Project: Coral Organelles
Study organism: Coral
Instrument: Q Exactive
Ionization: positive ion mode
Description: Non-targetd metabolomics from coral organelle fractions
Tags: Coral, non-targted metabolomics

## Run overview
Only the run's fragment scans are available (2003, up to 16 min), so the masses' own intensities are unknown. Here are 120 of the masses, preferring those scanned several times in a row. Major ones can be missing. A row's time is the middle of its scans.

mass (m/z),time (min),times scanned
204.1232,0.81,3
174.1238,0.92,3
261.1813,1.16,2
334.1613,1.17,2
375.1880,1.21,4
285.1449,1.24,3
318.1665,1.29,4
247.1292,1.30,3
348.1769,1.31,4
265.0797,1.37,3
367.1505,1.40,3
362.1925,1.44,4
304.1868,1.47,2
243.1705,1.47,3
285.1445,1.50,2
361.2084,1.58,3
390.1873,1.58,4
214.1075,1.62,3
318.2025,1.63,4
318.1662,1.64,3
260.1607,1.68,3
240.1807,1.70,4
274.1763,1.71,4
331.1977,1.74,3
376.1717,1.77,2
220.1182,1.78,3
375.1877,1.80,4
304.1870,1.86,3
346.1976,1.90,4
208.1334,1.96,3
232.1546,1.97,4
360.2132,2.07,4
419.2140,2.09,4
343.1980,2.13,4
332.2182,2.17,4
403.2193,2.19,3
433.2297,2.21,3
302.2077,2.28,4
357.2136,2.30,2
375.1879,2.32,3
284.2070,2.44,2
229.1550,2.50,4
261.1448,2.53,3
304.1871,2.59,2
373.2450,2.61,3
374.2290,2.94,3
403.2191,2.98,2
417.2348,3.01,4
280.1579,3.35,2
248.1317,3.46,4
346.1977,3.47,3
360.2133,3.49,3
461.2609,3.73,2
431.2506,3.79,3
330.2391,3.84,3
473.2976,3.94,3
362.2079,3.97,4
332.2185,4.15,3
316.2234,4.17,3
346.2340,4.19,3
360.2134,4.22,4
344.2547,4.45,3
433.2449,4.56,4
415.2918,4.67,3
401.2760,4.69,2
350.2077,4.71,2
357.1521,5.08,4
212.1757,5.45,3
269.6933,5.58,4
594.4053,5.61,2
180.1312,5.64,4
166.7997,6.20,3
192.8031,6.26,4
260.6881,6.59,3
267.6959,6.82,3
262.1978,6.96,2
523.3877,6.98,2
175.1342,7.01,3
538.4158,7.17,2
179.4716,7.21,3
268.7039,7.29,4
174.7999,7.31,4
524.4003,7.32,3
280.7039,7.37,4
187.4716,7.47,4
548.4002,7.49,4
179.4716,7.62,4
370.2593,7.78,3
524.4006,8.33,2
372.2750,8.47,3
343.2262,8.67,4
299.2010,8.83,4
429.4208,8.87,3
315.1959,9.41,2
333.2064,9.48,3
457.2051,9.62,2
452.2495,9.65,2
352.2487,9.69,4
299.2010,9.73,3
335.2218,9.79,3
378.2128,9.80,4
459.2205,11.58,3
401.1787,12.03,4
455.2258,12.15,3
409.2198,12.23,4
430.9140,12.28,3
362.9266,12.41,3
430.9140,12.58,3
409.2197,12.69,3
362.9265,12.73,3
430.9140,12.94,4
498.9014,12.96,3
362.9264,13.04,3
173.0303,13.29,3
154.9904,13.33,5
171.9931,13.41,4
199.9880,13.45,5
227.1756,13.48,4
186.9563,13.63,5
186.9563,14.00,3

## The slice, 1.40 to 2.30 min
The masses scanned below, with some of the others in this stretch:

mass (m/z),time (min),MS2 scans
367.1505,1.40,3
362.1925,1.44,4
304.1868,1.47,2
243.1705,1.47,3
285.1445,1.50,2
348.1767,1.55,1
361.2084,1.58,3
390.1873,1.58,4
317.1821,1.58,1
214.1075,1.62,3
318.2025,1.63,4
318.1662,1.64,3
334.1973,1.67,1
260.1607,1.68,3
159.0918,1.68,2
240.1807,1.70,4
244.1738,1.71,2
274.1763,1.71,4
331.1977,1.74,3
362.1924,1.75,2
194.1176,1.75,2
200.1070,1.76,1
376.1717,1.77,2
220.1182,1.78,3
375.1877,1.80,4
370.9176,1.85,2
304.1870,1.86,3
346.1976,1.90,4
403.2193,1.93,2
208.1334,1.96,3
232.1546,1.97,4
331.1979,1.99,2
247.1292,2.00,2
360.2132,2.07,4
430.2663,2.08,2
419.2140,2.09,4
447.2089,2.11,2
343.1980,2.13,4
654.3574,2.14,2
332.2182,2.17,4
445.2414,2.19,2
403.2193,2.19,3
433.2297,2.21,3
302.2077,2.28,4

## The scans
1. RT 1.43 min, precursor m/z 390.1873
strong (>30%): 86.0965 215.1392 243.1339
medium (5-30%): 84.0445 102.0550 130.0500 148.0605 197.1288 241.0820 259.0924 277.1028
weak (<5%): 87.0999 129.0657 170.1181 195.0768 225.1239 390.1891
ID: Tentatively Leu-Glu-Glu, CC(C)CC(N)C(=O)NC(CCC(=O)O)C(=O)NC(CCC(=O)O)C(=O)O or a related isomer (C16H27N3O8, [M+H]+).
Peaks:
  84.0445: C4H6NO+
  86.0965: C5H12N+
  102.0550: C4H8NO2+
  129.0657: C5H9N2O2+
  130.0500: C5H8NO3+
  148.0605: C5H10NO4+
  197.1288: C10H17N2O2+
  215.1392: C10H19N2O3+
  241.0820: C10H13N2O5+
  243.1339: C11H19N2O4+
  259.0924: C10H15N2O6+
  277.1028: C10H17N2O7+
  390.1891: C16H28N3O8+ precursor
Possible structures for C16H27N3O8 [M+H]+ (probability):
  Leu-Glu-Glu, CC(C)CC(N)C(=O)NC(CCC(=O)O)C(=O)NC(CCC(=O)O)C(=O)O: 40%
  Ile-Glu-Glu, CCC(C)C(N)C(=O)NC(CCC(=O)O)C(=O)NC(CCC(=O)O)C(=O)O: 6%
  other: 54%

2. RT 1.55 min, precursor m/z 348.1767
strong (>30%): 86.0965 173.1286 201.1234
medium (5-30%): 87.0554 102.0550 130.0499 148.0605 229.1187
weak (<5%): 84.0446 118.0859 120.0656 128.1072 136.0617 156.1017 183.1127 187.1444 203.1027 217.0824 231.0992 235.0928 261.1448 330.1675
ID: Ion C14H26N3O7+, likely [M+H]+ of C14H25N3O7; structure open.
Peaks:
  86.0965: C5H12N+
  87.0554: C3H7N2O+
  102.0550: C4H8NO2+
  128.1072: C7H14NO+
  130.0499: C5H8NO3+
  148.0605: C5H10NO4+
  173.1286: C8H17N2O2+
  183.1127: C9H15N2O2+
  201.1234: C9H17N2O3+
  217.0824: C8H13N2O5+
  229.1187: C10H17N2O4+
Possible structures for C14H25N3O7 [M+H]+ (probability):
  Leu-Ser-Glu, CC(C)CC(N)C(=O)NC(CO)C(=O)NC(CCC(=O)O)C(=O)O: 17%
  other: 83%

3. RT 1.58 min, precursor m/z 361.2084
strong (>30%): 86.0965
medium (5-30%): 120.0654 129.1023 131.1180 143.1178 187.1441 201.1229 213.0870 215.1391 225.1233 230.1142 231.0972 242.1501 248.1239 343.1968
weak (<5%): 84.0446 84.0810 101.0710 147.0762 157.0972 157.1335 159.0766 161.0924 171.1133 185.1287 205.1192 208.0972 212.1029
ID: Tentatively Leu-Gln-Thr, CC(C)CC(N)C(=O)NC(CCC(N)=O)C(=O)NC(C(=O)O)C(C)O or a related isomer (C15H28N4O6, [M+H]+).
Peaks:
  84.0446: C4H6NO+
  86.0965: C5H12N+
  120.0654: C4H10NO3+
  129.1023: C6H13N2O+
  131.1180: C6H15N2O+
  143.1178: C7H15N2O+
  157.1335: C8H17N2O+
  159.0766: C6H11N2O3+
  171.1133: C8H15N2O2+
  187.1441: C9H19N2O2+
  201.1229: C9H17N2O3+
  213.0870: C9H13N2O4+
  215.1391: C10H19N2O3+
  225.1233: C11H17N2O3+
  230.1142: C9H16N3O4+
  231.0972: C9H15N2O5+
  242.1501: C11H20N3O3+
  248.1239: C9H18N3O5+
Possible structures for C15H28N4O6 [M+H]+ (probability):
  Leu-Gln-Thr, CC(C)CC(N)C(=O)NC(CCC(N)=O)C(=O)NC(C(=O)O)C(C)O: 33%
  Leu-Thr-Gln, CC(C)CC(N)C(=O)NC(C(=O)NC(CCC(N)=O)C(=O)O)C(C)O: 5%
  Ile-Gln-Thr, CCC(C)C(N)C(=O)NC(CCC(N)=O)C(=O)NC(C(=O)O)C(C)O: 5%
  other: 57%

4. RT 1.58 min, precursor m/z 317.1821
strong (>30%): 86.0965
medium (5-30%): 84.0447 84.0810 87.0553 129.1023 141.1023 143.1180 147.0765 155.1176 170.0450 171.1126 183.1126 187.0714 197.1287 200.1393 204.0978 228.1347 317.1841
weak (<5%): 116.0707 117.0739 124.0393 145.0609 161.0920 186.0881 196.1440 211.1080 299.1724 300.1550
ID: Tentatively Leu-Asn-Ala, CC(C)CC(N)C(=O)NC(CC(N)=O)C(=O)NC(C)C(=O)O or a related isomer (C13H24N4O5, [M+H]+).
Peaks:
  84.0447: C4H6NO+
  84.0810: C5H10N+
  86.0965: C5H12N+
  87.0553: C3H7N2O+
  116.0707: C5H10NO2+
  124.0393: C6H6NO2+
  129.1023: C6H13N2O+
  141.1023: C7H13N2O+
  143.1180: C7H15N2O+
  147.0765: C5H11N2O3+
  155.1176: C8H15N2O+
  170.0450: C7H8NO4+
  171.1126: C8H15N2O2+
  183.1126: C9H15N2O2+
  186.0881: C7H12N3O3+
  187.0714: C7H11N2O4+
  196.1440: C10H18N3O+
  197.1287: C10H17N2O2+
  200.1393: C9H18N3O2+
  204.0978: C7H14N3O4+
  211.1080: C10H15N2O3+
  228.1347: C10H18N3O3+
  317.1841: C13H25N4O5+ precursor
Possible structures for C13H24N4O5 [M+H]+ (probability):
  Leu-Asn-Ala, CC(C)CC(N)C(=O)NC(CC(N)=O)C(=O)NC(C)C(=O)O: 30%
  Ile-Asn-Ala, CCC(C)C(N)C(=O)NC(CC(N)=O)C(=O)NC(C)C(=O)O: 13%
  other: 57%

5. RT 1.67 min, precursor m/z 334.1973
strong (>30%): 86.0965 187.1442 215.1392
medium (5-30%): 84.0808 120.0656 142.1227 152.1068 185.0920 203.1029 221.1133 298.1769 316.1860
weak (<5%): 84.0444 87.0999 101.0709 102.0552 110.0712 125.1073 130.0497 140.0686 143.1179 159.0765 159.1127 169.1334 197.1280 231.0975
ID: Tentatively Thr-Thr-Ile, CCC(C)C(NC(=O)C(NC(=O)C(N)C(C)O)C(C)O)C(=O)O or a related isomer (C14H27N3O6, [M+H]+). Class: Polypeptides.
Peaks:
  84.0808: C5H10N+
  86.0965: C5H12N+
  101.0709: C4H9N2O+
  120.0656: C4H10NO3+
  130.0497: C5H8NO3+
  142.1227: C8H16NO+
  152.1068: C9H14NO+
  159.0765: C6H11N2O3+
  185.0920: C8H13N2O3+
  187.1442: C9H19N2O2+
  203.1029: C8H15N2O4+
  215.1392: C10H19N2O3+
  221.1133: C8H17N2O5+
  298.1769: C14H24N3O4+

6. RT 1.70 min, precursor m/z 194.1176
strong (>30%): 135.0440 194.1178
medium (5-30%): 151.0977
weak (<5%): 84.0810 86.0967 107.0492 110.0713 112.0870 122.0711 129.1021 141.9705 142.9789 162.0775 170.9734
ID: Ion formula C11H16NO2+; adduct and structure open. A better scan would help confirm this.
Peaks:
  84.0810: C5H10N+
  107.0492: C7H7O+
  135.0440: C8H7O2+
  194.1178: C11H16NO2+ precursor

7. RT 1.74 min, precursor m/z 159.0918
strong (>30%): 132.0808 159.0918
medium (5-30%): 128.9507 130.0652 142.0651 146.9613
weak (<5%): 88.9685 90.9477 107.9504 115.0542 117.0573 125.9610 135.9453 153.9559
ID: Ion C10H11N2+, likely [M+H]+ of C10H10N2; structure open.
Peaks:
  115.0542: C9H7+
  130.0652: C9H8N+
  132.0808: C9H10N+
  142.0651: C10H8N+
  159.0918: C10H11N2+ precursor

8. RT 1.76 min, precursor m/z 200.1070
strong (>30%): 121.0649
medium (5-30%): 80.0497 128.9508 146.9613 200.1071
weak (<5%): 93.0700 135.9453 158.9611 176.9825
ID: Ion formula C13H14NO+; adduct and structure open.
Peaks:
  80.0497: C5H6N+
  121.0649: C8H9O+
  200.1071: C13H14NO+ precursor
Possible structures (probability):
  4-(2-pyridin-1-ium-1-ylethyl)phenolate, [O-]c1ccc(CC[n+]2ccccc2)cc1 as [M]+: 49%
  2-(2-pyridin-1-ium-1-ylethyl)phenol, Oc1ccccc1CC[n+]1ccccc1 as [M]+: 7%
  other: 44%

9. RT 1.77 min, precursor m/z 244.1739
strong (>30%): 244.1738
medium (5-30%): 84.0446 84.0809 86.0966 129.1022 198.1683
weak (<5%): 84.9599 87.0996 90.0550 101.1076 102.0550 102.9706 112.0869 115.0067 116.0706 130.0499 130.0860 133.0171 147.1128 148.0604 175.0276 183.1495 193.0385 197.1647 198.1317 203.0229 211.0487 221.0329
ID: Best ion formula, uncertain: C12H23N2O3+. What was isolated is the M+1 isotope of that ion.

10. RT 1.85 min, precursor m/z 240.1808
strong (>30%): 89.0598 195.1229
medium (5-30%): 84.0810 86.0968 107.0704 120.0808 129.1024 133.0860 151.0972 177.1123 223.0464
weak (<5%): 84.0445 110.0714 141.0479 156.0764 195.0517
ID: Tentatively 3,6,9,12-Tetraoxatetradecan-1-ol, CCOCCOCCOCCOCCO (C10H22O5, [M+NH4]+).
Peaks:
  89.0598: C4H9O2+
  107.0704: C4H11O3+
  151.0972: C6H15O4+
  177.1123: C8H17O4+
  195.1229: C8H19O5+
Possible structures for C10H22O5 [M+NH4]+ (probability):
  3,6,9,12-Tetraoxatetradecan-1-ol, CCOCCOCCOCCOCCO: 70%
  other: 30%

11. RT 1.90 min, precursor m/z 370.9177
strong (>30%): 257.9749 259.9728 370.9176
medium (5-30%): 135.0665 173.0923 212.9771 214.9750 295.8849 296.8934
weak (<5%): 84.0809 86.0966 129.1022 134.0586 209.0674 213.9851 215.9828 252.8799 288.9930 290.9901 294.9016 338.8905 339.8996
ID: Reads as inorganic or metal-containing ion.

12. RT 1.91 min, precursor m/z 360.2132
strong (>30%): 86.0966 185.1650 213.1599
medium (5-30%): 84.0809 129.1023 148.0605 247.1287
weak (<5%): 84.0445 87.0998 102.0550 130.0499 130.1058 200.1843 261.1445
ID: Ion C16H30N3O6+, likely [M+H]+ of C16H29N3O6; structure open.
Peaks:
  84.0809: C5H10N+
  86.0966: C5H12N+
  129.1023: C6H13N2O+
  148.0605: C5H10NO4+
  185.1650: C10H21N2O+
  213.1599: C11H21N2O2+
  247.1287: C10H19N2O5+
Possible structures for C16H29N3O6 [M+H]+ (probability):
  Leu-Val-Glu, CC(C)CC(N)C(=O)NC(C(=O)NC(CCC(=O)O)C(=O)O)C(C)C: 18%
  Ile-Val-Glu, CCC(C)C(N)C(=O)NC(C(=O)NC(CCC(=O)O)C(=O)O)C(C)C: 9%
  Val-Leu-Glu, CC(C)CC(NC(=O)C(N)C(C)C)C(=O)NC(CCC(=O)O)C(=O)O: 4%
  other: 69%

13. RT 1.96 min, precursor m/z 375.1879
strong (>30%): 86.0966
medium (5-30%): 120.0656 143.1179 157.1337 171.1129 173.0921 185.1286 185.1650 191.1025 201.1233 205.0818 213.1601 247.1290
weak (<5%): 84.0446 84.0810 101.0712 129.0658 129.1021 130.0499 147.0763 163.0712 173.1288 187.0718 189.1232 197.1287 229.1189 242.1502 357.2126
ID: Ion C15H27N4O7+, likely [M+H]+ of C15H26N4O7; structure open.
Peaks:
  86.0966: C5H12N+
  101.0712: C4H9N2O+
  120.0656: C4H10NO3+
  143.1179: C7H15N2O+
  157.1337: C8H17N2O+
  171.1129: C8H15N2O2+
  173.0921: C7H13N2O3+
  173.1288: C8H17N2O2+
  185.1286: C9H17N2O2+
  185.1650: C10H21N2O+
  187.0718: C7H11N2O4+
  191.1025: C7H15N2O4+
  201.1233: C9H17N2O3+
  205.0818: C7H13N2O5+
  213.1601: C11H21N2O2+
  229.1189: C10H17N2O4+
  247.1290: C10H19N2O5+

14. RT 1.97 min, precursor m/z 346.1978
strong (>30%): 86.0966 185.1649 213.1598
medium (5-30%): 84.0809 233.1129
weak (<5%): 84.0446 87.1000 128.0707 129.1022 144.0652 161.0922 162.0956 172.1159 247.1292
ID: Ion C15H28N3O6+, likely [M+H]+ of C15H27N3O6; structure open.
Peaks:
  84.0446: C4H6NO+
  84.0809: C5H10N+
  86.0966: C5H12N+
  129.1022: C6H13N2O+
  185.1649: C10H21N2O+
  213.1598: C11H21N2O2+
  233.1129: C9H17N2O5+
  247.1292: C10H19N2O5+

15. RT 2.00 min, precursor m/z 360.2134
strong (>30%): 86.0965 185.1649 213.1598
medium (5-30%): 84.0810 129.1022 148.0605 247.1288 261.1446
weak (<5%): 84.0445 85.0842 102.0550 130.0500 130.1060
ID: Ion C16H30N3O6+, likely [M+H]+ of C16H29N3O6; structure open.
Peaks:
  84.0810: C5H10N+
  86.0965: C5H12N+
  129.1022: C6H13N2O+
  148.0605: C5H10NO4+
  185.1649: C10H21N2O+
  213.1598: C11H21N2O2+
  247.1288: C10H19N2O5+
  261.1446: C11H21N2O5+
Possible structures for C16H29N3O6 [M+H]+ (probability):
  Leu-Val-Glu, CC(C)CC(N)C(=O)NC(C(=O)NC(CCC(=O)O)C(=O)O)C(C)C: 18%
  Ile-Val-Glu, CCC(C)C(N)C(=O)NC(C(=O)NC(CCC(=O)O)C(=O)O)C(C)C: 9%
  Val-Leu-Glu, CC(C)CC(NC(=O)C(N)C(C)C)C(=O)NC(CCC(=O)O)C(=O)O: 4%
  other: 69%

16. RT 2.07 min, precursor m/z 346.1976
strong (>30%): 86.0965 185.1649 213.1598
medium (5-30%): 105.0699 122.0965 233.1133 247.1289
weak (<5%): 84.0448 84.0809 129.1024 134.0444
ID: Ion C15H28N3O6+, likely [M+H]+ of C15H27N3O6; structure open.
Peaks:
  84.0809: C5H10N+
  86.0965: C5H12N+
  105.0699: C8H9+
  122.0965: C8H12N+
  185.1649: C10H21N2O+
  213.1598: C11H21N2O2+
  233.1133: C9H17N2O5+
  247.1289: C10H19N2O5+

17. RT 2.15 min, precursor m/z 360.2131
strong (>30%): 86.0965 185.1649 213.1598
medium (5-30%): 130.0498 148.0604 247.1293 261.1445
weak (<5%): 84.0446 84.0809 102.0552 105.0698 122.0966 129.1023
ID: Ion C16H30N3O6+, likely [M+H]+ of C16H29N3O6; structure open.
Peaks:
  84.0446: C4H6NO+
  84.0809: C5H10N+
  86.0965: C5H12N+
  129.1023: C6H13N2O+
  130.0498: C5H8NO3+
  148.0604: C5H10NO4+
  185.1649: C10H21N2O+
  213.1598: C11H21N2O2+
  247.1293: C10H19N2O5+
  261.1445: C11H21N2O5+
Possible structures for C16H29N3O6 [M+H]+ (probability):
  Leu-Val-Glu, CC(C)CC(N)C(=O)NC(C(=O)NC(CCC(=O)O)C(=O)O)C(C)C: 18%
  Ile-Val-Glu, CCC(C)C(N)C(=O)NC(C(=O)NC(CCC(=O)O)C(=O)O)C(C)C: 9%
  Val-Leu-Glu, CC(C)CC(NC(=O)C(N)C(C)C)C(=O)NC(CCC(=O)O)C(=O)O: 4%
  other: 69%

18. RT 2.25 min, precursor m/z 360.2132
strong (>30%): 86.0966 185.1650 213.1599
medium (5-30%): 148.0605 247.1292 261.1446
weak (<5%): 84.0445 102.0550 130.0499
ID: Ion C16H30N3O6+, likely [M+H]+ of C16H29N3O6; structure open.
Peaks:
  86.0966: C5H12N+
  130.0499: C5H8NO3+
  148.0605: C5H10NO4+
  185.1650: C10H21N2O+
  213.1599: C11H21N2O2+
  247.1292: C10H19N2O5+
  261.1446: C11H21N2O5+
Possible structures for C16H29N3O6 [M+H]+ (probability):
  Leu-Val-Glu, CC(C)CC(N)C(=O)NC(C(=O)NC(CCC(=O)O)C(=O)O)C(C)C: 18%
  Ile-Val-Glu, CCC(C)C(N)C(=O)NC(C(=O)NC(CCC(=O)O)C(=O)O)C(C)C: 9%
  Val-Leu-Glu, CC(C)CC(NC(=O)C(N)C(C)C)C(=O)NC(CCC(=O)O)C(=O)O: 4%
  other: 69%

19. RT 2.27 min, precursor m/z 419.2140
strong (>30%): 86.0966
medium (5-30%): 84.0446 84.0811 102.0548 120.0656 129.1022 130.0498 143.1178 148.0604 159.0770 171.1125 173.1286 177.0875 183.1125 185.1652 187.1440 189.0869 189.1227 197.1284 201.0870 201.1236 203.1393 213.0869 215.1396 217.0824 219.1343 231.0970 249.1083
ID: Ion C17H31N4O8+, likely [M+H]+ of C17H30N4O8; structure open.
Peaks:
  84.0446: C4H6NO+
  84.0811: C5H10N+
  86.0966: C5H12N+
  102.0548: C4H8NO2+
  120.0656: C4H10NO3+
  129.1022: C6H13N2O+
  130.0498: C5H8NO3+
  143.1178: C7H15N2O+
  148.0604: C5H10NO4+
  159.0770: C6H11N2O3+
  171.1125: C8H15N2O2+
  173.1286: C8H17N2O2+
  177.0875: C6H13N2O4+
  183.1125: C9H15N2O2+
  185.1652: C10H21N2O+
  187.1440: C9H19N2O2+
  189.0869: C7H13N2O4+
  189.1227: C8H17N2O3+
  197.1284: C10H17N2O2+
  201.0870: C8H13N2O4+
  201.1236: C9H17N2O3+
  203.1393: C9H19N2O3+
  213.0869: C9H13N2O4+
  215.1396: C10H19N2O3+
  217.0824: C8H13N2O5+
  219.1343: C9H19N2O4+
  231.0970: C9H15N2O5+
  249.1083: C9H17N2O6+

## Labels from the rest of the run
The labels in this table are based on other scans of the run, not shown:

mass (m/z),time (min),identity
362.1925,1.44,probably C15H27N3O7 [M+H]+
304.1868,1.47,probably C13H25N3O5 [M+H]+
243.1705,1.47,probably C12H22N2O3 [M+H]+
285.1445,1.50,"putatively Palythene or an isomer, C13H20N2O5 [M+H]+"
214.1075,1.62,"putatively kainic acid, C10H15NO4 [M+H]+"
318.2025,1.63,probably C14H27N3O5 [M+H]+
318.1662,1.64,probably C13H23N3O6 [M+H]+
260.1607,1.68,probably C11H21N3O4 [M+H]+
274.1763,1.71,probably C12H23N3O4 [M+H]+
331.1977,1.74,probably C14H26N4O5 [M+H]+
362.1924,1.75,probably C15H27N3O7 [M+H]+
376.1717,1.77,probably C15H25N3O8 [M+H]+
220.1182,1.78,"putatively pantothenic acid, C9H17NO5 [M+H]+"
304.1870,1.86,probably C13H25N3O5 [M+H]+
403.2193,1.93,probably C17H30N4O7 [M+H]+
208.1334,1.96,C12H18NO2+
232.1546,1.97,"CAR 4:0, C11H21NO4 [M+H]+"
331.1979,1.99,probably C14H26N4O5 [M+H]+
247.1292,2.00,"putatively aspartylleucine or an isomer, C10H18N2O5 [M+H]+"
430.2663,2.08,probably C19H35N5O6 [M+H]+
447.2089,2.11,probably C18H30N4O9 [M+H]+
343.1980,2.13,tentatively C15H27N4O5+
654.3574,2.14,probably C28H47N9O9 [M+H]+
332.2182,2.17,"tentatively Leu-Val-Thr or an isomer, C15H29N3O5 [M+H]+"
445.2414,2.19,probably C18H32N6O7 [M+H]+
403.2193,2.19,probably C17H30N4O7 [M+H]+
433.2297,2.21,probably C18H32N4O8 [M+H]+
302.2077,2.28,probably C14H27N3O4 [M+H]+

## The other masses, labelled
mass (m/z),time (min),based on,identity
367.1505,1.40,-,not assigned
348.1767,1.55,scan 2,probably C14H25N3O7 [M+H]+
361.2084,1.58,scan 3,"tentatively Leu-Gln-Thr or an isomer, C15H28N4O6 [M+H]+"
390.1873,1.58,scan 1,"tentatively Leu-Glu-Glu or an isomer, C16H27N3O8 [M+H]+"
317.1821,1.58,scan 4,"tentatively Leu-Asn-Ala or an isomer, C13H24N4O5 [M+H]+"
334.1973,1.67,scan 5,"tentatively Thr-Thr-Ile or an isomer, C14H27N3O6 [M+H]+"
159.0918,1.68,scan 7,probably C10H10N2 [M+H]+
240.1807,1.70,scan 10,"tentatively 3,6,9,12-Tetraoxatetradecan-1-ol, C10H22O5 [M+NH4]+, usually a lab contaminant"
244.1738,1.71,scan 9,perhaps an isotope peak of C12H23N2O3+
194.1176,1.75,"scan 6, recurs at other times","probably C11H16NO2+ (perhaps background, or a peak's tail)"
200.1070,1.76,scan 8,C13H14NO+
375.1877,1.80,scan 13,probably C15H26N4O7 [M+H]+
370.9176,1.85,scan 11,probably an inorganic or metal-containing ion
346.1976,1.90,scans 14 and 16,probably C15H27N3O6 [M+H]+
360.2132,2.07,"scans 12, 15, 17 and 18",probably C16H29N3O6 [M+H]+
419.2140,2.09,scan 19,probably C17H30N4O8 [M+H]+